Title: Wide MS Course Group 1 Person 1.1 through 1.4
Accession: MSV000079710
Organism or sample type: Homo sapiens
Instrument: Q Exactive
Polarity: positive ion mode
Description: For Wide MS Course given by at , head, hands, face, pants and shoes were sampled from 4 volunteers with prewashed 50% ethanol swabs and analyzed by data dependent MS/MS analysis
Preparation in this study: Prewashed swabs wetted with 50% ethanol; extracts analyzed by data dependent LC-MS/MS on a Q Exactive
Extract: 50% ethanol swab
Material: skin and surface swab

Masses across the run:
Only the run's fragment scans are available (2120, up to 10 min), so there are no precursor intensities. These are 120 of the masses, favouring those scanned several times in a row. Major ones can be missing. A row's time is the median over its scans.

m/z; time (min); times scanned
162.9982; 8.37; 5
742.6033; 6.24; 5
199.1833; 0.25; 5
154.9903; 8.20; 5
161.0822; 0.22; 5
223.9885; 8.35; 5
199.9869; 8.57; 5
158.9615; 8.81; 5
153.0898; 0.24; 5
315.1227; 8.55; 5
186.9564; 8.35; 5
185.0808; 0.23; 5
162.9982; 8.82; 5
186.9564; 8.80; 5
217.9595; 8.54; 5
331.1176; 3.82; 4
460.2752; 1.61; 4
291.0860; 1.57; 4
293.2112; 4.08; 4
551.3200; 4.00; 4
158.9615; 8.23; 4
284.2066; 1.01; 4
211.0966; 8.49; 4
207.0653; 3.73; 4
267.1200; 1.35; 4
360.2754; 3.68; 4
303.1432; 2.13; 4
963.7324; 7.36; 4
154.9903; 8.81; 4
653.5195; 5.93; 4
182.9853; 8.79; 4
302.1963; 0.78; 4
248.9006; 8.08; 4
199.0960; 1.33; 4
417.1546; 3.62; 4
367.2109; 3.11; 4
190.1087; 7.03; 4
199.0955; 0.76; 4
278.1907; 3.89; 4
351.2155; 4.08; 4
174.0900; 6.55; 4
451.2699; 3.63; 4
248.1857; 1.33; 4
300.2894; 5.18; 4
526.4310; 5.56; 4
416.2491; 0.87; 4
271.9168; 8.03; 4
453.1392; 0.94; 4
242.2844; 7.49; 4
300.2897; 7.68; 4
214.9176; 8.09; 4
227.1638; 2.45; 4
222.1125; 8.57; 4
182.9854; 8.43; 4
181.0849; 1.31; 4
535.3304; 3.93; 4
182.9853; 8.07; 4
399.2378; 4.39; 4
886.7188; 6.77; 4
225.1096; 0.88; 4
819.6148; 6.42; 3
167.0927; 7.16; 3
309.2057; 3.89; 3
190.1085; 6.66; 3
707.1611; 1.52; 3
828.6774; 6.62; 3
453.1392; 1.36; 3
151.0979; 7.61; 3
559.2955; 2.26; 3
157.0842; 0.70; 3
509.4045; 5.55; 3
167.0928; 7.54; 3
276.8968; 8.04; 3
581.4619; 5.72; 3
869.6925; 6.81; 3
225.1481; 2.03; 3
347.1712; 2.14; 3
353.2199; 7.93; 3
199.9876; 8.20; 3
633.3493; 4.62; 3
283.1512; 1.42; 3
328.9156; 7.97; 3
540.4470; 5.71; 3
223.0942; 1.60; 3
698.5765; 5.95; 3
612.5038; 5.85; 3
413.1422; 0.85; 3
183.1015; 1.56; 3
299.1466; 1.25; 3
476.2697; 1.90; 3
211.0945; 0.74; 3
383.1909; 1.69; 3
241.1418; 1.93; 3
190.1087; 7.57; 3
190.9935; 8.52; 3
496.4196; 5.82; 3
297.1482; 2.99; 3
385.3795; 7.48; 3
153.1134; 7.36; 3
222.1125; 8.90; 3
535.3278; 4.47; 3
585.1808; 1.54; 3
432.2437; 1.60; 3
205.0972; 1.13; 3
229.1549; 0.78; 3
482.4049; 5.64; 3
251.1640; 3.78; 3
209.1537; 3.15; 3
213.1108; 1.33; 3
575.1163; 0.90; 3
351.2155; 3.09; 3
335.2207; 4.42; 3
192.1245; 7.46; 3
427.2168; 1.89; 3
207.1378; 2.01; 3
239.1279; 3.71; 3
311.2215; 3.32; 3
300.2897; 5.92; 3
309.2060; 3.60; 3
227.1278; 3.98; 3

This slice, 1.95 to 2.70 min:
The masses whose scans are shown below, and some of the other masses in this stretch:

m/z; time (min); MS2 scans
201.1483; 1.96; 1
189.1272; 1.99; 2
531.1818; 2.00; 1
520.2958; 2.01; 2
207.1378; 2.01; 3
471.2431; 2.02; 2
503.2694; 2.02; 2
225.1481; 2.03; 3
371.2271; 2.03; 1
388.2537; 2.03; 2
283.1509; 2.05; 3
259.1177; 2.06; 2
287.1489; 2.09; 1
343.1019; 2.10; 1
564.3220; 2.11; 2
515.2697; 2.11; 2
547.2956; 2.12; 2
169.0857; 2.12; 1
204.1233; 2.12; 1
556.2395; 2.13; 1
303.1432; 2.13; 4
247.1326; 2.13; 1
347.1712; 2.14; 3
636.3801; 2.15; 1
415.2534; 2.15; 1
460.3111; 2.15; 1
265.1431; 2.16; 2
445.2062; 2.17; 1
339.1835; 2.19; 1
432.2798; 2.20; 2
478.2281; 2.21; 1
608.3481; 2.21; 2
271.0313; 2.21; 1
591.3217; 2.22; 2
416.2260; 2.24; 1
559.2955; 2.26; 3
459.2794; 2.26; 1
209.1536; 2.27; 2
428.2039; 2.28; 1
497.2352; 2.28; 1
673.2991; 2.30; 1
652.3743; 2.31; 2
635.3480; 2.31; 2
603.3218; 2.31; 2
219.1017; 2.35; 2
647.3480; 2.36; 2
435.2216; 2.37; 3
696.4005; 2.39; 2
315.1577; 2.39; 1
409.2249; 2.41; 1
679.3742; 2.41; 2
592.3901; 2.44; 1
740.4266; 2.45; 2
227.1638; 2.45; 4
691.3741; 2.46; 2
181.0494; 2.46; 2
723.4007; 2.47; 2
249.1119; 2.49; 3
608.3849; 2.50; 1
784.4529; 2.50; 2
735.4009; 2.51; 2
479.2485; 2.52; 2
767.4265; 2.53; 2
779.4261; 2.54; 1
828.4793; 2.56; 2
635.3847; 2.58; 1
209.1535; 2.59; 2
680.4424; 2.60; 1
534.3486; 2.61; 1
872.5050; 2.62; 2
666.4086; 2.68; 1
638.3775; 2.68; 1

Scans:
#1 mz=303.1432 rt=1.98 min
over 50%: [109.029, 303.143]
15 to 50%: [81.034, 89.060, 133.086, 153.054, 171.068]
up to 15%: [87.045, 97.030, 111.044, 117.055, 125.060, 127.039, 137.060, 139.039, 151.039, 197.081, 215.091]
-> Tentative formulas, best first: C14H23O7+ 0.75. If right, neutral C14H22O7, [M+H]+. Assuming C14H23O7+: assigned ions: 215.091 C10H15O5+, 197.081 C10H13O4+, 153.054 C8H9O3+, 151.039 C8H7O3+, 139.039 C7H7O3+, 137.060 C8H9O2+, 133.086 C6H13O3+, 127.039 C6H7O3+, 125.060 C7H9O2+, 117.055 C5H9O3+, 111.044 C6H7O2+, 109.029 C6H5O2+, 89.060 C4H9O2+, 87.045 C4H7O2+, 81.034 C5H5O+. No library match.

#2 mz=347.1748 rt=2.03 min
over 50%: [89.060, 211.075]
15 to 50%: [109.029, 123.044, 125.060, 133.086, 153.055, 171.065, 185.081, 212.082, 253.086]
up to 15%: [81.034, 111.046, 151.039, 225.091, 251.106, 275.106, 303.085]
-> Fragments with one fitting formula: 153.055 C8H9O3+, 133.086 C6H13O3+, 125.060 C7H9O2+, 123.044 C7H7O2+, 109.029 C6H5O2+, 89.060 C4H9O2+, 81.034 C5H5O+. Often a marker: 133.086 (polyethylene glycol unit), 89.060 (polyethylene glycol unit); isomers are possible. Tentative formulas, best first: C14H27N4O4S+ 0.16. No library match.

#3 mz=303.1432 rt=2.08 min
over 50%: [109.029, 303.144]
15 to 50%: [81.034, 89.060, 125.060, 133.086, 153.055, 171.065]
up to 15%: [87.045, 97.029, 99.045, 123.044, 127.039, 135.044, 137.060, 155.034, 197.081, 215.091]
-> Tentative formulas, best first: C14H23O7+ 0.86. If right, neutral C14H22O7, [M+H]+. Assuming C14H23O7+: assigned product ions: 215.091 C10H15O5+, 197.081 C10H13O4+, 171.065 C8H11O4+, 155.034 C7H7O4+, 153.055 C8H9O3+, 137.060 C8H9O2+, 135.044 C8H7O2+, 133.086 C6H13O3+, 127.039 C6H7O3+, 125.060 C7H9O2+, 123.044 C7H7O2+, 109.029 C6H5O2+, 99.045 C5H7O2+, 97.029 C5H5O2+, 89.060 C4H9O2+, 87.045 C4H7O2+, 81.034 C5H5O+. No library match.

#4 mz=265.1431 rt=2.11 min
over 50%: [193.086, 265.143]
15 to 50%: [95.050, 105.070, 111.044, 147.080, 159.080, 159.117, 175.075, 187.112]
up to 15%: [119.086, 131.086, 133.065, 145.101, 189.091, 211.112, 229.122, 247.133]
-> The ion is C15H21O4+. Estimated probability 1.00.
Assigned peaks: 95.050: C6H7O+ (C9H14O3 lost); 105.070: C8H9+ (C7H12O4 lost); 111.044: C6H7O2+ (C9H14O2 lost); 119.086: C9H11+ (C6H10O4 lost); 131.086: C10H11+ (C5H10O4 lost); 133.065: C9H9O+ (C6H12O3 lost); 145.101: C11H13+ (C4H8O4 lost); 147.080: C10H11O+ (C5H10O3 lost); 159.080: C11H11O+ (C4H10O3 lost); 159.117: C12H15+ (C3H6O4 lost); 175.075: C11H11O2+ (C4H10O2 lost); 187.112: C13H15O+ (C2H6O3 lost); 189.091: C12H13O2+ (C3H8O2 lost); 193.086: C11H13O3+ (C4H8O lost); 211.112: C15H15O+ (3 H2O lost); 229.122: C15H17O2+ (2 H2O lost); 247.133: C15H19O3+ (H2O lost); 265.143: C15H21O4+ (precursor)

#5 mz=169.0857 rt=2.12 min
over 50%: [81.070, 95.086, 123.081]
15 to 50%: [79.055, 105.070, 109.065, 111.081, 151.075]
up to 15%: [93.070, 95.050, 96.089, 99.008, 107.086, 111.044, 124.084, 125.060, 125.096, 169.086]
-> Level 3: related to the [M+H]+ ion of Terrein, CCCC1CC(=O)C(=O)C1=O, with +CH2 (+14.0157 Da). That gives C9H12O3 ([M+H]+). The formula is firmer than the structure.
Assigned peaks: 79.055: C6H7+ (C3H6O3 lost); 81.070: C6H9+ (C3H4O3 lost); 93.070: C7H9+ (C2H4O3 lost); 95.050: C6H7O+ (C3H6O2 lost); 95.086: C7H11+ (C2H2O3 lost); 99.008: C4H3O3+ (C5H10 lost); 105.070: C8H9+ (CH2O2 + H2O lost); 107.086: C8H11+ (CH2O3 lost); 109.065: C7H9O+ (C2H4O2 lost); 111.044: C6H7O2+ (C3H6O lost); 111.081: C7H11O+ (C2H2O2 lost); 123.081: C8H11O+ (CH2O2 lost); 125.060: C7H9O2+ (C2H4O lost); 151.075: C9H11O2+ (H2O lost); 169.086: C9H13O3+ (precursor)

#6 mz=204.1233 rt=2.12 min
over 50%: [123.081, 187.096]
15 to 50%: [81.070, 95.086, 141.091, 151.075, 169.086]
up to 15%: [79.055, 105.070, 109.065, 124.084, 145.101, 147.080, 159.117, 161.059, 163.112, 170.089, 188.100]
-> The ion is C9H18NO4+. Estimated probability 1.00.
Assigned peaks: 79.055: C6H7+; 81.070: C6H9+ (C3H9NO4 lost); 95.086: C7H11+ (C2H7NO4 lost); 105.070: C8H9+; 123.081: C8H11O+; 141.091: C8H13O2+ (CH5NO2 lost); 151.075: C9H11O2+ (2 H2O + NH3 lost); 169.086: C9H13O3+ (H2O + NH3 lost); 187.096: C9H15O4+ (NH3 lost)

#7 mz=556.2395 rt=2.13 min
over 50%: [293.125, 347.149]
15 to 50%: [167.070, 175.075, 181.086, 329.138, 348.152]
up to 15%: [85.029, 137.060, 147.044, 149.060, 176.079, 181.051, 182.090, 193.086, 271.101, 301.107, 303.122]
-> The ion is C26H38NO12+. Estimated probability 1.00. Likely class: 2-arylbenzofuran flavonoids.
Assigned peaks: 85.029: C4H5O2+; 137.060: C8H9O2+; 147.044: C9H7O2+; 149.060: C9H9O2+; 167.070: C9H11O3+; 175.075: C11H11O2+; 181.051: C9H9O4+; 181.086: C10H13O3+; 193.086: C11H13O3+; 293.125: C15H19NO5+•; 301.107: C17H17O5+; 303.122: C17H19O5+; 329.138: C19H21O5+; 347.149: C19H23O6+

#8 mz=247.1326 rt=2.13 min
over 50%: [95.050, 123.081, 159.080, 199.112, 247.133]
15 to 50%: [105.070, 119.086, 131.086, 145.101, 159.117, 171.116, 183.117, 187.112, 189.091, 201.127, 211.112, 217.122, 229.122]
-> The ion is C15H19O3+. Estimated probability 1.00.
Assigned peaks: 95.050: C6H7O+ (C9H12O2 lost); 105.070: C8H9+ (C7H10O3 lost); 119.086: C9H11+ (C6H8O3 lost); 123.081: C8H11O+ (C7H8O2 lost); 131.086: C10H11+ (C5H8O3 lost); 145.101: C11H13+ (C4H6O3 lost); 159.080: C11H11O+ (C4H8O2 lost); 159.117: C12H15+ (C3H4O3 lost); 171.116: C13H15+ (C2H4O3 lost); 183.117: C14H15+ (CH2O2 + H2O lost); 187.112: C13H15O+ (C2H4O2 lost); 189.091: C12H13O2+ (C3H6O lost); 199.112: C14H15O+ (CH4O2 lost); 201.127: C14H17O+ (CH2O2 lost); 211.112: C15H15O+ (2 H2O lost); 217.122: C14H17O2+ (CH2O lost); 229.122: C15H17O2+ (H2O lost); 247.133: C15H19O3+ (precursor)

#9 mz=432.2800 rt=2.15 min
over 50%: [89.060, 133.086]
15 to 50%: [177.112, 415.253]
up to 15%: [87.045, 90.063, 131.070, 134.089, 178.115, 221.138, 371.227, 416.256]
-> [M+NH4]+ of C18H38O10, probably Nonaethylene glycol, OCCOCCOCCOCCOCCOCCOCCOCCOCCO. Estimated probability 0.88. Likely class: Organooxygen compounds.
Assigned peaks: 87.045: C4H7O2+; 89.060: C4H9O2+; 133.086: C6H13O3+; 177.112: C8H17O4+; 415.253: C18H39O10+ (NH3 lost)
Possible structures for C18H38O10 [M+NH4]+ (probability): Nonaethylene glycol, OCCOCCOCCOCCOCCOCCOCCOCCOCCO, p=88%; not listed, p=12%

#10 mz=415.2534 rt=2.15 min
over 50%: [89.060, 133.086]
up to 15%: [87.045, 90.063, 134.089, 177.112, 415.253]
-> Elutes with scan 9, and together they fit one molecule, C18H38O10, as [M+NH4]+ there and [M+H]+ here. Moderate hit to Nonaethylene glycol, OCCOCCOCCOCCOCCOCCOCCOCCOCCO; C18H38O10 as [M+H]+. The formula is firmer than the structure. Belongs to Organooxygen compounds.
Assigned peaks: 87.045: C4H7O2+; 89.060: C4H9O2+; 133.086: C6H13O3+; 177.112: C8H17O4+; 415.253: C18H39O10+ (precursor)

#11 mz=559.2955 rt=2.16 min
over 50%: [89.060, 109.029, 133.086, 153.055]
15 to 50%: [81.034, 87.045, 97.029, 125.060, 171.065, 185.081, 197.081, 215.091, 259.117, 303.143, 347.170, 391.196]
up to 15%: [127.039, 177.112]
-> Fragments with one fitting formula: 133.086 C6H13O3+, 127.039 C6H7O3+, 125.060 C7H9O2+, 109.029 C6H5O2+, 97.029 C5H5O2+, 89.060 C4H9O2+, 87.045 C4H7O2+, 81.034 C5H5O+. Often a marker: 133.086 (polyethylene glycol unit), 89.060 (polyethylene glycol unit); isomers are possible. No confident formula. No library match.

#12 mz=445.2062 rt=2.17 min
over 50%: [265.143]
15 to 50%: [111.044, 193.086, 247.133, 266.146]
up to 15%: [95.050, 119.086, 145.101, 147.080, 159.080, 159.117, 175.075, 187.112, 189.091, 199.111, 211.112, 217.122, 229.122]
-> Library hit: OC(=O)C=C(C)C=CC1(O)C2(C)COC1(C)CC(OC1OC(CO)C(O)C(O)C1O)C2; C21H32O10; [M+H]+. Regioisomers cannot be ruled out by MS2. Class: Prenol lipids.
Assigned peaks: 95.050: C6H7O+; 111.044: C6H7O2+; 119.086: C9H11+; 145.101: C11H13+; 147.080: C10H11O+; 159.080: C11H11O+; 159.117: C12H15+; 175.075: C11H11O2+; 187.112: C13H15O+; 189.091: C12H13O2+; 193.086: C11H13O3+; 199.111: C14H15O+; 211.112: C15H15O+; 217.122: C14H17O2+; 229.122: C15H17O2+; 247.133: C15H19O3+ (C6H14O7 lost); 265.143: C15H21O4+ (C6H12O6 lost)

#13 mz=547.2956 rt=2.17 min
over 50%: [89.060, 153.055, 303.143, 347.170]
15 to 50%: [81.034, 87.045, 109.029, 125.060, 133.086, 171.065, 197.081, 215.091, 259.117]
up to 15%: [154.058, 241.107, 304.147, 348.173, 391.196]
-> Best ion formula, uncertain: C23H47O14+. Another ion of the same compound would help confirm this. Estimated probability 0.75.
Assigned peaks: 81.034: C5H5O+; 87.045: C4H7O2+; 89.060: C4H9O2+; 109.029: C6H5O2+; 125.060: C7H9O2+; 133.086: C6H13O3+; 153.055: C8H9O3+; 171.065: C8H11O4+; 197.081: C10H13O4+; 215.091: C10H15O5+; 241.107: C12H17O5+; 259.117: C12H19O6+

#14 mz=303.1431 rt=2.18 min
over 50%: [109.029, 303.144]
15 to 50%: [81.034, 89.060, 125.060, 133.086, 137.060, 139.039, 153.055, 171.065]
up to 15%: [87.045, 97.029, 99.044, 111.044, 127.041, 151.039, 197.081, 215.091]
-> Tentative formulas, best first: C14H23O7+ 0.83. If right, neutral C14H22O7, [M+H]+. Assuming C14H23O7+: peaks explained: 215.091 C10H15O5+, 197.081 C10H13O4+, 171.065 C8H11O4+, 153.055 C8H9O3+, 151.039 C8H7O3+, 139.039 C7H7O3+, 137.060 C8H9O2+, 133.086 C6H13O3+, 125.060 C7H9O2+, 111.044 C6H7O2+, 109.029 C6H5O2+, 99.044 C5H7O2+, 97.029 C5H5O2+, 89.060 C4H9O2+, 87.045 C4H7O2+, 81.034 C5H5O+. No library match.

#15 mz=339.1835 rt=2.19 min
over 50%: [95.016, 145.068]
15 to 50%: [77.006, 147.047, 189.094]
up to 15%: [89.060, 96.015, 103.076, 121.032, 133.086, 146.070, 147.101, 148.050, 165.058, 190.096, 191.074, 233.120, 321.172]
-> C15H31O6S+ fits the precursor's mass; [M+H]+ of C15H30O6S. Structure not assigned.
Assigned peaks: 77.006: C2H5OS+; 89.060: C4H9O2+; 95.016: C2H7O2S+; 103.076: C5H11O2+; 121.032: C4H9O2S+; 133.086: C6H13O3+; 145.068: C7H13OS+ (C8H18O5 lost); 147.047: C6H11O2S+ (C9H20O4 lost); 165.058: C6H13O3S+ (C9H18O3 lost); 189.094: C9H17O2S+ (C6H14O4 lost); 191.074: C8H15O3S+ (C7H16O3 lost)

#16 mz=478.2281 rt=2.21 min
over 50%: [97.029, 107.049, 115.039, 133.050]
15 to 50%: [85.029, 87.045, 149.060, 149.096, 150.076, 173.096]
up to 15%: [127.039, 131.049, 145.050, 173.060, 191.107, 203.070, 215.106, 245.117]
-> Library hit: CC(CCc1ccc(O)cc1)OC1OC(COC2OCC(O)(CO)C2O)C(O)C(O)C1O; C21H32O11; [M+NH4]+. A positional isomer or stereoisomer could give the same spectrum. Compound class: Lipids and lipid-like molecules / Fatty Acyls.
Assigned peaks: 85.029: C4H5O2+; 87.045: C4H7O2+; 97.029: C5H5O2+; 107.049: C7H7O+; 115.039: C5H7O3+; 127.039: C6H7O3+; 131.049: C9H7O+; 133.050: C5H9O4+; 145.050: C6H9O4+; 149.060: C9H9O2+; 149.096: C10H13O+; 150.076: C5H12NO4+; 173.060: C11H9O2+; 173.096: C12H13O+; 191.107: C12H15O2+; 203.070: C12H11O3+; 215.106: C14H15O2+; 245.117: C15H17O3+

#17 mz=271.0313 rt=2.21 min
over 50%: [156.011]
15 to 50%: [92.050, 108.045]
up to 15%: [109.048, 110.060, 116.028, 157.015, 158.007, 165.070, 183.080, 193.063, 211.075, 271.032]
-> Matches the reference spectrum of sulfamethizole. Formula C9H10N4O2S2, ion [M+H]+, structure Cc1nnc(NS(=O)(=O)c2ccc(N)cc2)s1. Class: Benzene and substituted derivatives.
Assigned peaks: 92.050: C6H6N+ (C3H5N3O2S2 lost); 108.045: C6H6NO+ (C3H5N3OS2 lost); 116.028: C3H6N3S+ (C6H5NO2S lost); 156.011: C6H6NO2S+ (C3H5N3S lost); 271.032: C9H11N4O2S2+ (precursor)

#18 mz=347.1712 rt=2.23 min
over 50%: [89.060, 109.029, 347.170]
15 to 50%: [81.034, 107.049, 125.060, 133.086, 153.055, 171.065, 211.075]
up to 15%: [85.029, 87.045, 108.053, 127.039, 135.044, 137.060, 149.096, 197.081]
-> Best ion formula, uncertain: C16H27O8+. The call may need more than this one scan. Estimated probability 0.70.
Assigned peaks: 81.034: C5H5O+; 85.029: C4H5O2+; 87.045: C4H7O2+; 89.060: C4H9O2+; 107.049: C7H7O+; 109.029: C6H5O2+; 125.060: C7H9O2+; 127.039: C6H7O3+; 133.086: C6H13O3+; 135.044: C8H7O2+; 137.060: C8H9O2+; 149.096: C10H13O+ (C6H14O7 lost); 153.055: C8H9O3+ (C8H18O5 lost); 171.065: C8H11O4+ (C8H16O4 lost); 197.081: C10H13O4+ (C6H14O4 lost); 347.170: C16H27O8+ (precursor)

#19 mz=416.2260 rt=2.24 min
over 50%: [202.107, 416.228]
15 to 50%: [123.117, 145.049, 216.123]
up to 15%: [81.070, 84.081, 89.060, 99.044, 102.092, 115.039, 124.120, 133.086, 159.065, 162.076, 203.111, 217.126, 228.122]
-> Likely formula C20H33NO8 ([M+H]+, ion C20H34NO8+). Estimated probability 0.96.
Assigned peaks: 81.070: C6H9+; 84.081: C5H10N+; 89.060: C4H9O2+; 99.044: C5H7O2+; 102.092: C5H12NO+; 115.039: C5H7O3+; 123.117: C9H15+; 133.086: C6H13O3+; 145.049: C6H9O4+; 159.065: C7H11O4+; 162.076: C6H12NO4+; 202.107: C9H16NO4+; 216.123: C10H18NO4+; 416.228: C20H34NO8+ (precursor)

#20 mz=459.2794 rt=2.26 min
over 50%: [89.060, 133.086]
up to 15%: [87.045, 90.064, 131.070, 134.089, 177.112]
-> [M+H]+ of C20H42O11. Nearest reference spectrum decaethylene glycol, OCCOCCOCCOCCOCCOCCOCCOCCOCCOCCO; the fit is partial, so an isomer is as likely. Compound class: Organic oxygen compounds > Organooxygen compounds.
Assigned peaks: 87.045: C4H7O2+; 89.060: C4H9O2+; 131.070: C6H11O3+; 133.086: C6H13O3+; 177.112: C8H17O4+

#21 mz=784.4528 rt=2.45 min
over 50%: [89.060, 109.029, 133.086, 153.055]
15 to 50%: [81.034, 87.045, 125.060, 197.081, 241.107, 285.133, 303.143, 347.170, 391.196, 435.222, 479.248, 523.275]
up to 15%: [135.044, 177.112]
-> Fragments with one fitting formula: 153.055 C8H9O3+, 133.086 C6H13O3+, 125.060 C7H9O2+, 109.029 C6H5O2+, 89.060 C4H9O2+, 87.045 C4H7O2+, 81.034 C5H5O+. Often a marker: 133.086 (polyethylene glycol unit), 89.060 (polyethylene glycol unit); isomers are possible. No confident formula. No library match.

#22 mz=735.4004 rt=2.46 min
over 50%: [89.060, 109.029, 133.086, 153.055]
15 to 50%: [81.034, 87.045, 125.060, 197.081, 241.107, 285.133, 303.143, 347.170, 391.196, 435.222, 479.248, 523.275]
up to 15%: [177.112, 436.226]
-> Fragments with one fitting formula: 133.086 C6H13O3+, 125.060 C7H9O2+, 109.029 C6H5O2+, 89.060 C4H9O2+, 87.045 C4H7O2+, 81.034 C5H5O+. Often a marker: 133.086 (polyethylene glycol unit), 89.060 (polyethylene glycol unit); isomers are possible. No confident formula. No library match.

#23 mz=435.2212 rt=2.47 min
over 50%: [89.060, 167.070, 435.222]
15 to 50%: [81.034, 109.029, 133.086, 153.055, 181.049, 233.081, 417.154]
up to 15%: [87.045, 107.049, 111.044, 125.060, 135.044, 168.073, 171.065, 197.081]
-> Fragments with one fitting formula: 153.055 C8H9O3+, 133.086 C6H13O3+, 125.060 C7H9O2+, 111.044 C6H7O2+, 109.029 C6H5O2+, 107.049 C7H7O+, 89.060 C4H9O2+, 87.045 C4H7O2+, 81.034 C5H5O+. Often a marker: 133.086 (polyethylene glycol unit), 89.060 (polyethylene glycol unit); isomers are possible. No confident formula. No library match.

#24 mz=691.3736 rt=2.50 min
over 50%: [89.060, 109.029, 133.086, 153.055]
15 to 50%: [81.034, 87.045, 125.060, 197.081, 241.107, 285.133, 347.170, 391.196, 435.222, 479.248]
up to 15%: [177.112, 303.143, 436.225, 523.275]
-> Fragments with one fitting formula: 133.086 C6H13O3+, 125.060 C7H9O2+, 109.029 C6H5O2+, 89.060 C4H9O2+, 87.045 C4H7O2+, 81.034 C5H5O+. Often a marker: 133.086 (polyethylene glycol unit), 89.060 (polyethylene glycol unit); isomers are possible. No confident formula. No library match.

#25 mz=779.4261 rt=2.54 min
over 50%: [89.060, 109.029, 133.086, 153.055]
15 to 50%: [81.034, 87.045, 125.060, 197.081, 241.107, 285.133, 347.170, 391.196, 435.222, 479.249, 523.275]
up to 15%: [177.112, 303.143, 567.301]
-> Fragments with one fitting formula: 153.055 C8H9O3+, 133.086 C6H13O3+, 125.060 C7H9O2+, 109.029 C6H5O2+, 89.060 C4H9O2+, 87.045 C4H7O2+, 81.034 C5H5O+. Often a marker: 133.086 (polyethylene glycol unit), 89.060 (polyethylene glycol unit); isomers are possible. No confident formula. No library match.

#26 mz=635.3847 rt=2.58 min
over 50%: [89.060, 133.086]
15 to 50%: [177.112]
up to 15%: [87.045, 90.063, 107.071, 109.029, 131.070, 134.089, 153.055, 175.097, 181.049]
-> [M+H]+ of C28H58O15, probably HO-PEG14-OH, OCCOCCOCCOCCOCCOCCOCCOCCOCCOCCOCCOCCOCCOCCO. Estimated probability 0.82. Likely class: Organooxygen compounds.
Assigned peaks: 87.045: C4H7O2+; 89.060: C4H9O2+; 131.070: C6H11O3+; 133.086: C6H13O3+; 177.112: C8H17O4+
Possible structures for C28H58O15 [M+H]+ (probability): HO-PEG14-OH, OCCOCCOCCOCCOCCOCCOCCOCCOCCOCCOCCOCCOCCOCCO, p=82%; not listed, p=18%

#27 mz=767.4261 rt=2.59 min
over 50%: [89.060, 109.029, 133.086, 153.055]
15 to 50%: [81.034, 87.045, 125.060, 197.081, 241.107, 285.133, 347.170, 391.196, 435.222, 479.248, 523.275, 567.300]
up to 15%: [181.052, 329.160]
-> Fragments with one fitting formula: 153.055 C8H9O3+, 133.086 C6H13O3+, 125.060 C7H9O2+, 109.029 C6H5O2+, 89.060 C4H9O2+, 87.045 C4H7O2+, 81.034 C5H5O+. Often a marker: 133.086 (polyethylene glycol unit), 89.060 (polyethylene glycol unit); isomers are possible. No confident formula. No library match.

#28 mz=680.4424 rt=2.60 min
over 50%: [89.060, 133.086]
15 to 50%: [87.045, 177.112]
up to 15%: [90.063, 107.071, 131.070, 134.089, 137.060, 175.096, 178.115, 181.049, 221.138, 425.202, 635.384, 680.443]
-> Likely formula C30H62O15 ([M+NH4]+, ion C30H66NO15+). Estimated probability 0.86. Likely class: Organooxygen compounds.
Assigned peaks: 87.045: C4H7O2+; 89.060: C4H9O2+; 131.070: C6H11O3+; 133.086: C6H13O3+; 177.112: C8H17O4+; 181.049: C9H9O4+; 680.443: C30H66NO15+ (precursor)
Possible structures for C30H62O15 [M+NH4]+ (probability): CCOCCOCCOCCOCCOCCOCCOCCOCCOCCOCCOCCOCCOCCOCCO, p=43%; OCCOCCOCCOCCOCCOCCOCCCCOCCOCCOCCOCCOCCOCCOCCO, p=17%; not listed, p=40%

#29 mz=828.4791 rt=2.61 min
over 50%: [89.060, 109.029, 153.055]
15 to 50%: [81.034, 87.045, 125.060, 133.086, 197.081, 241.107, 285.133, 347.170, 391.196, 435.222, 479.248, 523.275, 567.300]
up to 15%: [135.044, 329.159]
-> Fragments with one fitting formula: 133.086 C6H13O3+, 125.060 C7H9O2+, 109.029 C6H5O2+, 89.060 C4H9O2+, 87.045 C4H7O2+, 81.034 C5H5O+. Often a marker: 133.086 (polyethylene glycol unit), 89.060 (polyethylene glycol unit); isomers are possible. No confident formula. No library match.

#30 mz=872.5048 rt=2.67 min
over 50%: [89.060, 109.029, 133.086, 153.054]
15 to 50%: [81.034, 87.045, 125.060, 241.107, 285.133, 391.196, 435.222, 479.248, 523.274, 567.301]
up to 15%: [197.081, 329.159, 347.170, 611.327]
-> Fragments with one fitting formula: 133.086 C6H13O3+, 125.060 C7H9O2+, 109.029 C6H5O2+, 89.060 C4H9O2+, 87.045 C4H7O2+, 81.034 C5H5O+. Often a marker: 133.086 (polyethylene glycol unit), 89.060 (polyethylene glycol unit); isomers are possible. No confident formula. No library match.

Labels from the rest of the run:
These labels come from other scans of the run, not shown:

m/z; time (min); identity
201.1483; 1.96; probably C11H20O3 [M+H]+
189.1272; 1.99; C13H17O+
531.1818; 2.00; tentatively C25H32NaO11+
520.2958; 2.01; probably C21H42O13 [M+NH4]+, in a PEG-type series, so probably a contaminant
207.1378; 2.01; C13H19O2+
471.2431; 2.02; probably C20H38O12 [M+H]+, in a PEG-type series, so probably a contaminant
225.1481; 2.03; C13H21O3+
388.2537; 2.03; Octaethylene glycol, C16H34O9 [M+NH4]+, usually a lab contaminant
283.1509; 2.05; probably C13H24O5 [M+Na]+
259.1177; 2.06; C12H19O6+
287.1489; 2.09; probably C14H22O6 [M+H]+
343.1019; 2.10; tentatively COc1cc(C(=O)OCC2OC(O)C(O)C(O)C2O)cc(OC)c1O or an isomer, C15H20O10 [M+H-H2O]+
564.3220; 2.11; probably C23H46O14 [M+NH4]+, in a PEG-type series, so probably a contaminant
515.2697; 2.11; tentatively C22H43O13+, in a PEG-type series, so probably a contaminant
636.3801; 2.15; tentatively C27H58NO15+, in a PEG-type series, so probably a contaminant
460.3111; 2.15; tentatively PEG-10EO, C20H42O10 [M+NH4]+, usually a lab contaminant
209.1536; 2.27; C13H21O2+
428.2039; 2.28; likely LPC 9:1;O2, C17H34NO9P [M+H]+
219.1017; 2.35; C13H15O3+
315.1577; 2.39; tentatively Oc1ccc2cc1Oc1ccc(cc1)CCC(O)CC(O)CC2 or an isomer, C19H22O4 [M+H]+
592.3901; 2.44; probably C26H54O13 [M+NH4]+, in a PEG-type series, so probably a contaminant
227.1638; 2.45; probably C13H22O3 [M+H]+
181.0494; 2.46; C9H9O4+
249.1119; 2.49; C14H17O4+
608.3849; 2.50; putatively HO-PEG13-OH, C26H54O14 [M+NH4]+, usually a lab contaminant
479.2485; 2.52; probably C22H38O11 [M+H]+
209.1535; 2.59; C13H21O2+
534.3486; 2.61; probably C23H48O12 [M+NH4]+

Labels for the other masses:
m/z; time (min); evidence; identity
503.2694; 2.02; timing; probably [M+H]+ of the molecule that gives 520.2958 (C21H42O13), in a PEG-type series, so probably a contaminant
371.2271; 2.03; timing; probably [M+H]+ of the molecule that gives 388.2537 (Octaethylene glycol), usually a lab contaminant
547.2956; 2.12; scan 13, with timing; probably [M+H]+ of the molecule that gives 564.3220 (C23H46O14), in a PEG-type series, so probably a contaminant
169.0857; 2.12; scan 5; probably C9H12O3 [M+H]+
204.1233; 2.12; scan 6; C9H18NO4+
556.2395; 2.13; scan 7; C26H38NO12+
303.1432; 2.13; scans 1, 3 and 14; unknown
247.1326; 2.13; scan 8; C15H19O3+
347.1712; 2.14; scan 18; tentatively C16H27O8+
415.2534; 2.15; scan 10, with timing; probably [M+H]+ of the molecule that gives 432.2798 (likely Nonaethylene glycol), usually a lab contaminant
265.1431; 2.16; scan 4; C15H21O4+
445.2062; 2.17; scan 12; putatively CC(C=CC1(O)C2(C)COC1(C)CC(OC1OC(CO)C(O)C(O)C1O)C2)=CC(=O)O or an isomer, C21H32O10 [M+H]+
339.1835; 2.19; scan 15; probably C15H30O6S [M+H]+
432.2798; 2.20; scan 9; likely Nonaethylene glycol, C18H38O10 [M+NH4]+, usually a lab contaminant
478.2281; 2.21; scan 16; putatively CC(CCc1ccc(O)cc1)OC1OC(COC2OCC(O)(CO)C2O)C(O)C(O)C1O or an isomer, C21H32O11 [M+NH4]+
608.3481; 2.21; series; probably a PEG-type polymer or detergent, one of a series 44.026 Da apart in neutral mass
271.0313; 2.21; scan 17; putatively sulfamethizole, C9H10N4O2S2 [M+H]+, often an added standard
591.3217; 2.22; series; probably a PEG-type polymer or detergent, one of a series 44.026 Da apart in neutral mass
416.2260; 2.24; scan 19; probably C20H33NO8 [M+H]+
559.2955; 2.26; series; probably a PEG-type polymer or detergent, one of a series 44.026 Da apart in neutral mass
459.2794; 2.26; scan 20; tentatively decaethylene glycol or an isomer, C20H42O11 [M+H]+, usually a lab contaminant
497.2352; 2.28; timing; probably [M+K]+ of the molecule that gives 459.2794 (tentatively decaethylene glycol or an isomer), usually a lab contaminant
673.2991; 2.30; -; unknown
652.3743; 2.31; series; probably a PEG-type polymer or detergent, one of a series 44.026 Da apart in neutral mass
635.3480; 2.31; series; probably a PEG-type polymer or detergent, one of a series 44.026 Da apart in neutral mass
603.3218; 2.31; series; probably a PEG-type polymer or detergent, one of a series 44.026 Da apart in neutral mass
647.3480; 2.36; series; probably a PEG-type polymer or detergent, one of a series 44.026 Da apart in neutral mass
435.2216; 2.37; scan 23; unknown
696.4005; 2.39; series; probably a PEG-type polymer or detergent, one of a series 44.026 Da apart in neutral mass
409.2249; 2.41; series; probably a PEG-type polymer or detergent, one of a series 44.026 Da apart in neutral mass
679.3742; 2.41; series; probably a PEG-type polymer or detergent, one of a series 44.026 Da apart in neutral mass
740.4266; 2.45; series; probably a PEG-type polymer or detergent, one of a series 44.026 Da apart in neutral mass
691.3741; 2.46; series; probably a PEG-type polymer or detergent, one of a series 44.026 Da apart in neutral mass
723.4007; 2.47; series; probably a PEG-type polymer or detergent, one of a series 44.026 Da apart in neutral mass
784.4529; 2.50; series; probably a PEG-type polymer or detergent, one of a series 44.026 Da apart in neutral mass
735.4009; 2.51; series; probably a PEG-type polymer or detergent, one of a series 44.026 Da apart in neutral mass
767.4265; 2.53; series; probably a PEG-type polymer or detergent, one of a series 44.026 Da apart in neutral mass
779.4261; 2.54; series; probably a PEG-type polymer or detergent, one of a series 44.026 Da apart in neutral mass
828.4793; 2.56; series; probably a PEG-type polymer or detergent, one of a series 44.026 Da apart in neutral mass
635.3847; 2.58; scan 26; likely HO-PEG14-OH, C28H58O15 [M+H]+, usually a lab contaminant
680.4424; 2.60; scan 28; probably C30H62O15 [M+NH4]+, in a PEG-type series, so probably a contaminant
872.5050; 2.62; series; probably a PEG-type polymer or detergent, one of a series 44.026 Da apart in neutral mass
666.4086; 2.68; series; probably a PEG-type polymer or detergent, one of a series 44.026 Da apart in neutral mass
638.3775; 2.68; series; probably a PEG-type polymer or detergent, one of a series 44.026 Da apart in neutral mass

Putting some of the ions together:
- At 2.01 min, 2 masses probably come from one molecule, C21H42O13, in a PEG-type series, so probably a contaminant: 520.2958 [M+NH4]+ and 503.2694 [M+H]+.
- At 2.03 min, 2 masses probably come from one molecule, Octaethylene glycol (C16H34O9), usually a lab contaminant: 388.2537 [M+NH4]+ and 371.2271 [M+H]+.
- At 2.11 min, 2 masses probably come from one molecule, C23H46O14, in a PEG-type series, so probably a contaminant: 564.3220 [M+NH4]+ and 547.2956 [M+H]+.
- At 2.20 min, 2 masses probably come from one molecule, likely Nonaethylene glycol (C18H38O10), usually a lab contaminant: 432.2798 [M+NH4]+ and 415.2534 [M+H]+.
- At 2.26 min, 2 masses probably come from one molecule, tentatively decaethylene glycol or an isomer (C20H42O11), usually a lab contaminant: 459.2794 [M+H]+ and 497.2352 [M+K]+.